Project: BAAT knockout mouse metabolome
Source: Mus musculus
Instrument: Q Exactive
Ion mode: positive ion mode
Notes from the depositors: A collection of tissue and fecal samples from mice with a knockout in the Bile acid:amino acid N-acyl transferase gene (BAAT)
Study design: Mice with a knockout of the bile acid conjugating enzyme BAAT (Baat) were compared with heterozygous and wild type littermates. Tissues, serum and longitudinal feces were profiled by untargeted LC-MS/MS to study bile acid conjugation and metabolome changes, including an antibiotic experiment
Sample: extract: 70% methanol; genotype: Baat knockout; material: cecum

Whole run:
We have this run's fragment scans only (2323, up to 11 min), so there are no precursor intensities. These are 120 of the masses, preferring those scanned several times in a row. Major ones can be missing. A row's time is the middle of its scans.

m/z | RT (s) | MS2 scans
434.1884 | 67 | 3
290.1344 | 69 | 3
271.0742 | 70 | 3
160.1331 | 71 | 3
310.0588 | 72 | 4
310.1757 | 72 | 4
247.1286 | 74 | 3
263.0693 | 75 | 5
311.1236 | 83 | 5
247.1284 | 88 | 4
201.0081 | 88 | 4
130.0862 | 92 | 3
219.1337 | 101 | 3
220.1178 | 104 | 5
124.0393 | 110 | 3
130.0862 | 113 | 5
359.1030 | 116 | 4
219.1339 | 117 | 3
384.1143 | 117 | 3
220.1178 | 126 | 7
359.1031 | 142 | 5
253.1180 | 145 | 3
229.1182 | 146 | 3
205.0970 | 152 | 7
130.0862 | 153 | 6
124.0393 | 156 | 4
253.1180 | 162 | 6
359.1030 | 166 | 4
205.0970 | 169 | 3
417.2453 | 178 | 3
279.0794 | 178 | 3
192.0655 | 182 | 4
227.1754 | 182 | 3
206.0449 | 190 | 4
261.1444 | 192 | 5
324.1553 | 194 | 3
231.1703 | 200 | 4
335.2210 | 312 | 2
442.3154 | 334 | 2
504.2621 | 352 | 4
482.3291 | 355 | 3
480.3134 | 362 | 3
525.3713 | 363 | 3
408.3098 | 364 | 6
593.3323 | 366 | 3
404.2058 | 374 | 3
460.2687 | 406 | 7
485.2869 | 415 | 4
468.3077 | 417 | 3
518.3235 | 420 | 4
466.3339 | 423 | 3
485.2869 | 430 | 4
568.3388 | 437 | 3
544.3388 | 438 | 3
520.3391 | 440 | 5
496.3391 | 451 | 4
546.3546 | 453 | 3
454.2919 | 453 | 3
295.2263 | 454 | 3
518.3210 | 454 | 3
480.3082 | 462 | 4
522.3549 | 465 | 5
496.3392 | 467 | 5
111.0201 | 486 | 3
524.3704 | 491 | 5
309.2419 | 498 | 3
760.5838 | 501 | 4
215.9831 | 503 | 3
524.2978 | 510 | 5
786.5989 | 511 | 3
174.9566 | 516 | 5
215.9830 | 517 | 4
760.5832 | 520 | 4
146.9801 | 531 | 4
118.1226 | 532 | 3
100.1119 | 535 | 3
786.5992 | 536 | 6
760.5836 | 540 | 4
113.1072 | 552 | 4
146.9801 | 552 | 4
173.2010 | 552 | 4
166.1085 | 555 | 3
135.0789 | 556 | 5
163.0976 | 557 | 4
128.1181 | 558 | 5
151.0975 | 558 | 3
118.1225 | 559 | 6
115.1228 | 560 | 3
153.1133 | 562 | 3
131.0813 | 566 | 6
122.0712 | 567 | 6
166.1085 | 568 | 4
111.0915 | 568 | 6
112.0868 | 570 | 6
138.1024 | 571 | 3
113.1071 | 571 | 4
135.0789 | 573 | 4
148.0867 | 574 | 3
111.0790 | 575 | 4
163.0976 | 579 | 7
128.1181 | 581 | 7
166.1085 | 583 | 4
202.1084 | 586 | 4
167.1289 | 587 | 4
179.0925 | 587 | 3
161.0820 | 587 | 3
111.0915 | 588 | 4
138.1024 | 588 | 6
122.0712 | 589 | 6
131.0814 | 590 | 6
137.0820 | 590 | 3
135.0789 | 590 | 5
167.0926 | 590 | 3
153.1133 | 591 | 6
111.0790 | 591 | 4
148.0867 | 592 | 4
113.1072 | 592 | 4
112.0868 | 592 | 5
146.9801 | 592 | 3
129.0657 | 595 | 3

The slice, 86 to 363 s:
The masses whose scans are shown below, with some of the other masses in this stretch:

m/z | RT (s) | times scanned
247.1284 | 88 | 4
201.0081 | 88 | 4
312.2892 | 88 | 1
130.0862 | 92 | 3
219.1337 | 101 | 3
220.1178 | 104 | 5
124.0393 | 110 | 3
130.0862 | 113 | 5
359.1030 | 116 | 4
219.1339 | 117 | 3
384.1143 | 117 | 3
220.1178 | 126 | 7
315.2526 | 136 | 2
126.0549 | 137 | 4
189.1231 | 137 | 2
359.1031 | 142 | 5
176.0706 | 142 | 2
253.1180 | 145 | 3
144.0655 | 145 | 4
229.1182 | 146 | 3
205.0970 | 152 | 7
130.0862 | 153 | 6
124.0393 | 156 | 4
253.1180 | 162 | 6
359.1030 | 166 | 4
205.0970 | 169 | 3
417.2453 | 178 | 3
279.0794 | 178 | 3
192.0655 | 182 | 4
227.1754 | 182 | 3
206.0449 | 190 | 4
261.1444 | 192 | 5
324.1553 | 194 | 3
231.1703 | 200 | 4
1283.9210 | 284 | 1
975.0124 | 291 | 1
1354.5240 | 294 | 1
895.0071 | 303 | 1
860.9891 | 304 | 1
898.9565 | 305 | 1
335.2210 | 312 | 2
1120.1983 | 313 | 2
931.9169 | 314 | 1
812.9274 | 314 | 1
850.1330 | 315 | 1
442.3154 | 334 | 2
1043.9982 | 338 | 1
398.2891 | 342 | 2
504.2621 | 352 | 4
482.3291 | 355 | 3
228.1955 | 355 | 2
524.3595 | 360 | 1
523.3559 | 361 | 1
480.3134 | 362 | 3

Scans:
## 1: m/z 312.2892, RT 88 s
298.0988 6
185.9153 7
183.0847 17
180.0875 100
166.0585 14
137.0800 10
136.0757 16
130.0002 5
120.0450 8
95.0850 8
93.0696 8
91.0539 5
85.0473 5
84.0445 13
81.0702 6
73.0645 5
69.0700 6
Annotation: Ion formula probably C19H38NO2+. Much of the strong signal is not assigned to this ion.

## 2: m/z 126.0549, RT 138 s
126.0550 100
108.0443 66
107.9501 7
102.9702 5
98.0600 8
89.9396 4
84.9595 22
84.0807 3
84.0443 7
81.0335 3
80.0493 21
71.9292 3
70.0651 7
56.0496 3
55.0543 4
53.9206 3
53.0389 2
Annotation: Ion formula C6H8NO2+; adduct and structure open. Possibly formed in the source.

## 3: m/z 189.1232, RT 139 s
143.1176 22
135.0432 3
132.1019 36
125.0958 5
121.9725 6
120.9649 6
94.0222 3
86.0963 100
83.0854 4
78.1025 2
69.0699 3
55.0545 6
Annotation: Likely formula C8H16N2O3 ([M+H]+, ion C8H17N2O3+). Class: Carboxylic acids and derivatives.
Chance of each structure for C8H16N2O3 [M+H]+:
  Gly-Ile, CCC(C)C(NC(=O)CN)C(=O)O: 15%
  Gly-Leu, CC(C)CC(NC(=O)CN)C(=O)O: 12%
  none of these: 73%

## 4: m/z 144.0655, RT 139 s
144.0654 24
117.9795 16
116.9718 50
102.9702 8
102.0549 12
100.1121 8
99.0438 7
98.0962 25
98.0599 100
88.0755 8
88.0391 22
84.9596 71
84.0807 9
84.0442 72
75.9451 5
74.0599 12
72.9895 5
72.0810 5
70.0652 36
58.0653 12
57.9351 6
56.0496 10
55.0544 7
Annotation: Ion formula C6H10NO3+; adduct and structure open. Class: Carboxylic acids and derivatives.

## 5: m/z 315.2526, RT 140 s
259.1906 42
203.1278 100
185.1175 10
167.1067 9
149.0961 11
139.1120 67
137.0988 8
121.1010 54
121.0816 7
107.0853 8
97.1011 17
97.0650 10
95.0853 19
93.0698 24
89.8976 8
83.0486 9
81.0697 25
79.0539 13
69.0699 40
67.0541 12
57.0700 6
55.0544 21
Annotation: C18H34O4, seen as [M+H]+. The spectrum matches Dibutyl sebacate, CCCCOC(=O)CCCCCCCCC(=O)OCCCC (MSI level 2). Class: Lipids and lipid-like molecules / Fatty Acyls.

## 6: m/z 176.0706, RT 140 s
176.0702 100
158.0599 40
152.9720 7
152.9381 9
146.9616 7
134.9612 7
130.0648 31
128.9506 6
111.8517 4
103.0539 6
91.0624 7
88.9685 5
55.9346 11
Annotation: Likely formula C10H9NO2 ([M+H]+, ion C10H10NO2+). Class: Quinolines and derivatives.

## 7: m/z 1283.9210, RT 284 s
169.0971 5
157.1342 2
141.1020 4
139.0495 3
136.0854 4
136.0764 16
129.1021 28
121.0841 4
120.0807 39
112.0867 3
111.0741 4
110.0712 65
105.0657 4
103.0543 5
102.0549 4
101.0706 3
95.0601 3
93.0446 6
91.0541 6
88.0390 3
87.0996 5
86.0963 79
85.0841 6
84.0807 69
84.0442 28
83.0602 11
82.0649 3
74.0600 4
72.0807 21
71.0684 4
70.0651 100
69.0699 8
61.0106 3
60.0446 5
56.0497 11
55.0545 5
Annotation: Fragments with one fitting formula: 120.0807 C8H10N+, 110.0712 C5H8N3+, 86.0963 C5H12N+, 84.0807 C5H10N+, 70.0651 C4H8N+. Often a marker: 120.0807 (phenylalanine immonium), 110.0712 (histidine immonium), 86.0963 (leucine or isoleucine immonium); isomers are possible. No formula scored well. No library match.

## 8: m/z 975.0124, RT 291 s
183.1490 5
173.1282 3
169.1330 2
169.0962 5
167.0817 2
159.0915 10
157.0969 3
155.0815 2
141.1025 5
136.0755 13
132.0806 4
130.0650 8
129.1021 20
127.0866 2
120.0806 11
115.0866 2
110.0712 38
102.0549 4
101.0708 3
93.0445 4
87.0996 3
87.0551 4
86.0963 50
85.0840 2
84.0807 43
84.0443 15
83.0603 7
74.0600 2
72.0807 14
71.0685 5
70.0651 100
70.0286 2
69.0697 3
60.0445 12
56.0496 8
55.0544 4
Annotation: Fragments with one fitting formula: 129.1021 C6H13N2O+, 110.0712 C5H8N3+, 86.0963 C5H12N+, 84.0807 C5H10N+, 70.0651 C4H8N+. Often a marker: 110.0712 (histidine immonium), 86.0963 (leucine or isoleucine immonium), 84.0807 (lysine or pipecolate immonium); isomers are possible. No formula scored well. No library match.

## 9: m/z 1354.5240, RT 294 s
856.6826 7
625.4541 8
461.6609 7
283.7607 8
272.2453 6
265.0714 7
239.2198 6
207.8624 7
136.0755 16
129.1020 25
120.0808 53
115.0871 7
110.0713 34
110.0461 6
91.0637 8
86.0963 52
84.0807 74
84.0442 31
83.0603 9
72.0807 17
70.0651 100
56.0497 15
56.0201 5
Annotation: Fragments with one fitting formula: 120.0808 C8H10N+, 110.0713 C5H8N3+, 86.0963 C5H12N+, 84.0807 C5H10N+, 70.0651 C4H8N+. Often a marker: 120.0808 (phenylalanine immonium), 110.0713 (histidine immonium), 86.0963 (leucine or isoleucine immonium); isomers are possible. No formula scored well. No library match.

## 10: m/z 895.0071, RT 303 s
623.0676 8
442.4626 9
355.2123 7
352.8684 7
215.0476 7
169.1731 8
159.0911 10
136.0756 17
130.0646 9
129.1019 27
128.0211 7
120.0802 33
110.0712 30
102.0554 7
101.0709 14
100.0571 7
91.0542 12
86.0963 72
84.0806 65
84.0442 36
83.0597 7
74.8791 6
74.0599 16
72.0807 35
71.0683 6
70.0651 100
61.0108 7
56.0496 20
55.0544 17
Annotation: Fragments with one fitting formula: 86.0963 C5H12N+, 84.0806 C5H10N+, 84.0442 C4H6NO+, 72.0807 C4H10N+, 70.0651 C4H8N+. Often a marker: 86.0963 (leucine or isoleucine immonium), 84.0806 (lysine or pipecolate immonium), 84.0442 (glutamate or glutamine fragment); isomers are possible. No formula scored well. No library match.

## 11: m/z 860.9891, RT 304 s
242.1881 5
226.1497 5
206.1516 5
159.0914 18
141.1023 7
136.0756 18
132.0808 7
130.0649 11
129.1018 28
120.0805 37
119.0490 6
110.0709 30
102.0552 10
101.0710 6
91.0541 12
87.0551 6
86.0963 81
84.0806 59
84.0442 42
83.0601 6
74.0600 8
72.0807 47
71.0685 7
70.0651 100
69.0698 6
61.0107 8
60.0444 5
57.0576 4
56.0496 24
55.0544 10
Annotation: Fragments with one fitting formula: 86.0963 C5H12N+, 84.0806 C5H10N+, 84.0442 C4H6NO+, 72.0807 C4H10N+, 70.0651 C4H8N+. Often a marker: 86.0963 (leucine or isoleucine immonium), 84.0806 (lysine or pipecolate immonium), 84.0442 (glutamate or glutamine fragment); isomers are possible. No formula scored well. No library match.

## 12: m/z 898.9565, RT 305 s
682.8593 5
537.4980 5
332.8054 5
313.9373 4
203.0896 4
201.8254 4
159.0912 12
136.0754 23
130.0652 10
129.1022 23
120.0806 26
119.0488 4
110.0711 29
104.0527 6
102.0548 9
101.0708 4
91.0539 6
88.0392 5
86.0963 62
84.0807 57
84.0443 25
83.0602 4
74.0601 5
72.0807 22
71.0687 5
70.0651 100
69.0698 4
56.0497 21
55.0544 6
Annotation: Fragments with one fitting formula: 120.0806 C8H10N+, 110.0711 C5H8N3+, 86.0963 C5H12N+, 84.0807 C5H10N+, 70.0651 C4H8N+. Often a marker: 120.0806 (phenylalanine immonium), 110.0711 (histidine immonium), 86.0963 (leucine or isoleucine immonium); isomers are possible. No formula scored well. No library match.

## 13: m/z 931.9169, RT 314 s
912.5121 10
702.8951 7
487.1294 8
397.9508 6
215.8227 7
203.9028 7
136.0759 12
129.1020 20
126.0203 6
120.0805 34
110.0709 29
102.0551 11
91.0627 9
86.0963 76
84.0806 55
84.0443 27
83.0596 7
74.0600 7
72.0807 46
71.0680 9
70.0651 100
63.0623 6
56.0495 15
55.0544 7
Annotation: Fragments with one fitting formula: 120.0805 C8H10N+, 86.0963 C5H12N+, 84.0806 C5H10N+, 72.0807 C4H10N+, 70.0651 C4H8N+. Often a marker: 120.0805 (phenylalanine immonium), 86.0963 (leucine or isoleucine immonium), 84.0806 (lysine or pipecolate immonium); isomers are possible. No formula scored well. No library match.

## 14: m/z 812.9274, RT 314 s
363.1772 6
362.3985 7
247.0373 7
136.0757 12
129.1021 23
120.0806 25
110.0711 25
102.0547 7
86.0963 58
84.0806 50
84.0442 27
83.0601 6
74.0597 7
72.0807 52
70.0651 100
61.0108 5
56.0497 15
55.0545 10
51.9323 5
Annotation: Fragments with one fitting formula: 86.0963 C5H12N+, 84.0806 C5H10N+, 84.0442 C4H6NO+, 72.0807 C4H10N+, 70.0651 C4H8N+. Often a marker: 86.0963 (leucine or isoleucine immonium), 84.0806 (lysine or pipecolate immonium), 84.0442 (glutamate or glutamine fragment); isomers are possible. No formula scored well. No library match.

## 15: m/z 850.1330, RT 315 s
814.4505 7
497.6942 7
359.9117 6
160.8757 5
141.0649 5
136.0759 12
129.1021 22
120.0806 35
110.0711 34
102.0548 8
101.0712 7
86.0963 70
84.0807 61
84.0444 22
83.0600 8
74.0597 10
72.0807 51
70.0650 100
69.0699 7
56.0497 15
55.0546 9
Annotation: Fragments with one fitting formula: 120.0806 C8H10N+, 86.0963 C5H12N+, 84.0807 C5H10N+, 72.0807 C4H10N+, 70.0650 C4H8N+. Often a marker: 120.0806 (phenylalanine immonium), 86.0963 (leucine or isoleucine immonium), 84.0807 (lysine or pipecolate immonium); isomers are possible. No formula scored well. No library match.

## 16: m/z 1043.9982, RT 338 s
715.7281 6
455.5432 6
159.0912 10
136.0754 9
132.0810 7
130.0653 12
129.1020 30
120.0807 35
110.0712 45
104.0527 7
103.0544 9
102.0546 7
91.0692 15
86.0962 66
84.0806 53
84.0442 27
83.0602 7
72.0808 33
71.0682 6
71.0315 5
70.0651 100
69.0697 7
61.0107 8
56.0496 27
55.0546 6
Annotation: Fragments with one fitting formula: 120.0807 C8H10N+, 110.0712 C5H8N3+, 86.0962 C5H12N+, 84.0806 C5H10N+, 70.0651 C4H8N+. Often a marker: 120.0807 (phenylalanine immonium), 110.0712 (histidine immonium), 86.0962 (leucine or isoleucine immonium); isomers are possible. No formula scored well. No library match.

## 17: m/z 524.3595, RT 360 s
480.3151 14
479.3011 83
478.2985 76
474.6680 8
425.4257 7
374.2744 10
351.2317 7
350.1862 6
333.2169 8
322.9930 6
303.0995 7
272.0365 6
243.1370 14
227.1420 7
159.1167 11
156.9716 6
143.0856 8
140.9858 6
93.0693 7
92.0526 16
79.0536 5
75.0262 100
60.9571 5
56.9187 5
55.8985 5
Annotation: Precursor loses C2H7N to 479.3011. Fragments with one fitting formula: 159.1167 C12H15+, 143.0856 C11H11+, 93.0693 C7H9+, 79.0536 C6H7+. No formula scored well. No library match.

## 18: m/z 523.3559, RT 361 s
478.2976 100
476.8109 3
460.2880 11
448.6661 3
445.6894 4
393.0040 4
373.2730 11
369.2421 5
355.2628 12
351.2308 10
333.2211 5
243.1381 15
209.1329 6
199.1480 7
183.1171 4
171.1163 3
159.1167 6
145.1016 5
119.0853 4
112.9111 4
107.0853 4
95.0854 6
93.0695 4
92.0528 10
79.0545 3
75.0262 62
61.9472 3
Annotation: Precursor loses C2H7N to 478.2976. Fragments with one fitting formula: 159.1167 C12H15+, 145.1016 C11H13+, 95.0854 C7H11+. Tentative formulas, best first: C29H51N2O4S+ 0.67. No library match.

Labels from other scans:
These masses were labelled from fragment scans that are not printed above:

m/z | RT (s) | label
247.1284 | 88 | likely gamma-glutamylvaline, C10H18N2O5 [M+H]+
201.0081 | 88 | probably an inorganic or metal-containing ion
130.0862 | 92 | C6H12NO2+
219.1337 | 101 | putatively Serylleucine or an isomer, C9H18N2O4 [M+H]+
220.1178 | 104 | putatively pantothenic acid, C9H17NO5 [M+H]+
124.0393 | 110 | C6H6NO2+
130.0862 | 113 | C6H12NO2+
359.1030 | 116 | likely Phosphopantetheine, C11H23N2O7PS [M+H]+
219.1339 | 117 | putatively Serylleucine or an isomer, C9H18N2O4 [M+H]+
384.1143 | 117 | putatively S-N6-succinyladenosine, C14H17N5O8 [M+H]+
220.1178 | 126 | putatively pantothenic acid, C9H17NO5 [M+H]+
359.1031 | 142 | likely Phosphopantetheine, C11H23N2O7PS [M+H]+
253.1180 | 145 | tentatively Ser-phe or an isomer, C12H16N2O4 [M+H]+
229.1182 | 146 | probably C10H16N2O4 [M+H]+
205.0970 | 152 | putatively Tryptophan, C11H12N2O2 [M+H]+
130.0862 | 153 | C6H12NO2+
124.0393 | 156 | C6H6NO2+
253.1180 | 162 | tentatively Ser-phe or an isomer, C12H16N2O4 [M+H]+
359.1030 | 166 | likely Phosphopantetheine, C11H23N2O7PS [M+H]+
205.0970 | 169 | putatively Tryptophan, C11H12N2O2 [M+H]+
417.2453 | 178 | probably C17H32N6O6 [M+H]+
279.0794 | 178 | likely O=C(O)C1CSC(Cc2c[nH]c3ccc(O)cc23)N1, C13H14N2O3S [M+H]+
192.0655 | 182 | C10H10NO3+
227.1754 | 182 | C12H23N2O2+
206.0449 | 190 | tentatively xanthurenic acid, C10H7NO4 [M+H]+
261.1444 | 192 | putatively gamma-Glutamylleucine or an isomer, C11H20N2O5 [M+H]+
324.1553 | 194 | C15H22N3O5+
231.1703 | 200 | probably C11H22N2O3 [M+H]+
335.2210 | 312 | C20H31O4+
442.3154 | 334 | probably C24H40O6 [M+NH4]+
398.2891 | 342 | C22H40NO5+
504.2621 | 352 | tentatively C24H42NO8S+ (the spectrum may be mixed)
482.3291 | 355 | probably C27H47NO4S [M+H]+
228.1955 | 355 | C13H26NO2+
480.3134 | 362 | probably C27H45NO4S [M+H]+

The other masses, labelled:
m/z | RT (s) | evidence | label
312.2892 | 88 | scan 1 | tentatively C19H38NO2+ (the spectrum may be mixed)
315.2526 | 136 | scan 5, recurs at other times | putatively Dibutyl sebacate, C18H34O4 [M+H]+, usually a lab contaminant (perhaps background, or a peak's tail)
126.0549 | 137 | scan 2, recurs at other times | C6H8NO2+ (perhaps background, or a peak's tail)
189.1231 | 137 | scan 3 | probably C8H16N2O3 [M+H]+
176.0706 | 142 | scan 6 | probably C10H9NO2 [M+H]+
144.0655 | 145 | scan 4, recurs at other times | C6H10NO3+ (perhaps background, or a peak's tail)
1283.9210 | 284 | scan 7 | unknown
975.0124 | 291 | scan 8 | unknown
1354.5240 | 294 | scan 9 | unknown
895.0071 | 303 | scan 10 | unknown
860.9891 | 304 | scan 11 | unknown
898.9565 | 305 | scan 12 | unknown
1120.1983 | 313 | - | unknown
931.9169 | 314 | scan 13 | unknown
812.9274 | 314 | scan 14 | unknown
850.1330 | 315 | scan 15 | unknown
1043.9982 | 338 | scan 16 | unknown
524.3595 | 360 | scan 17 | unknown
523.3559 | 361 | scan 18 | unknown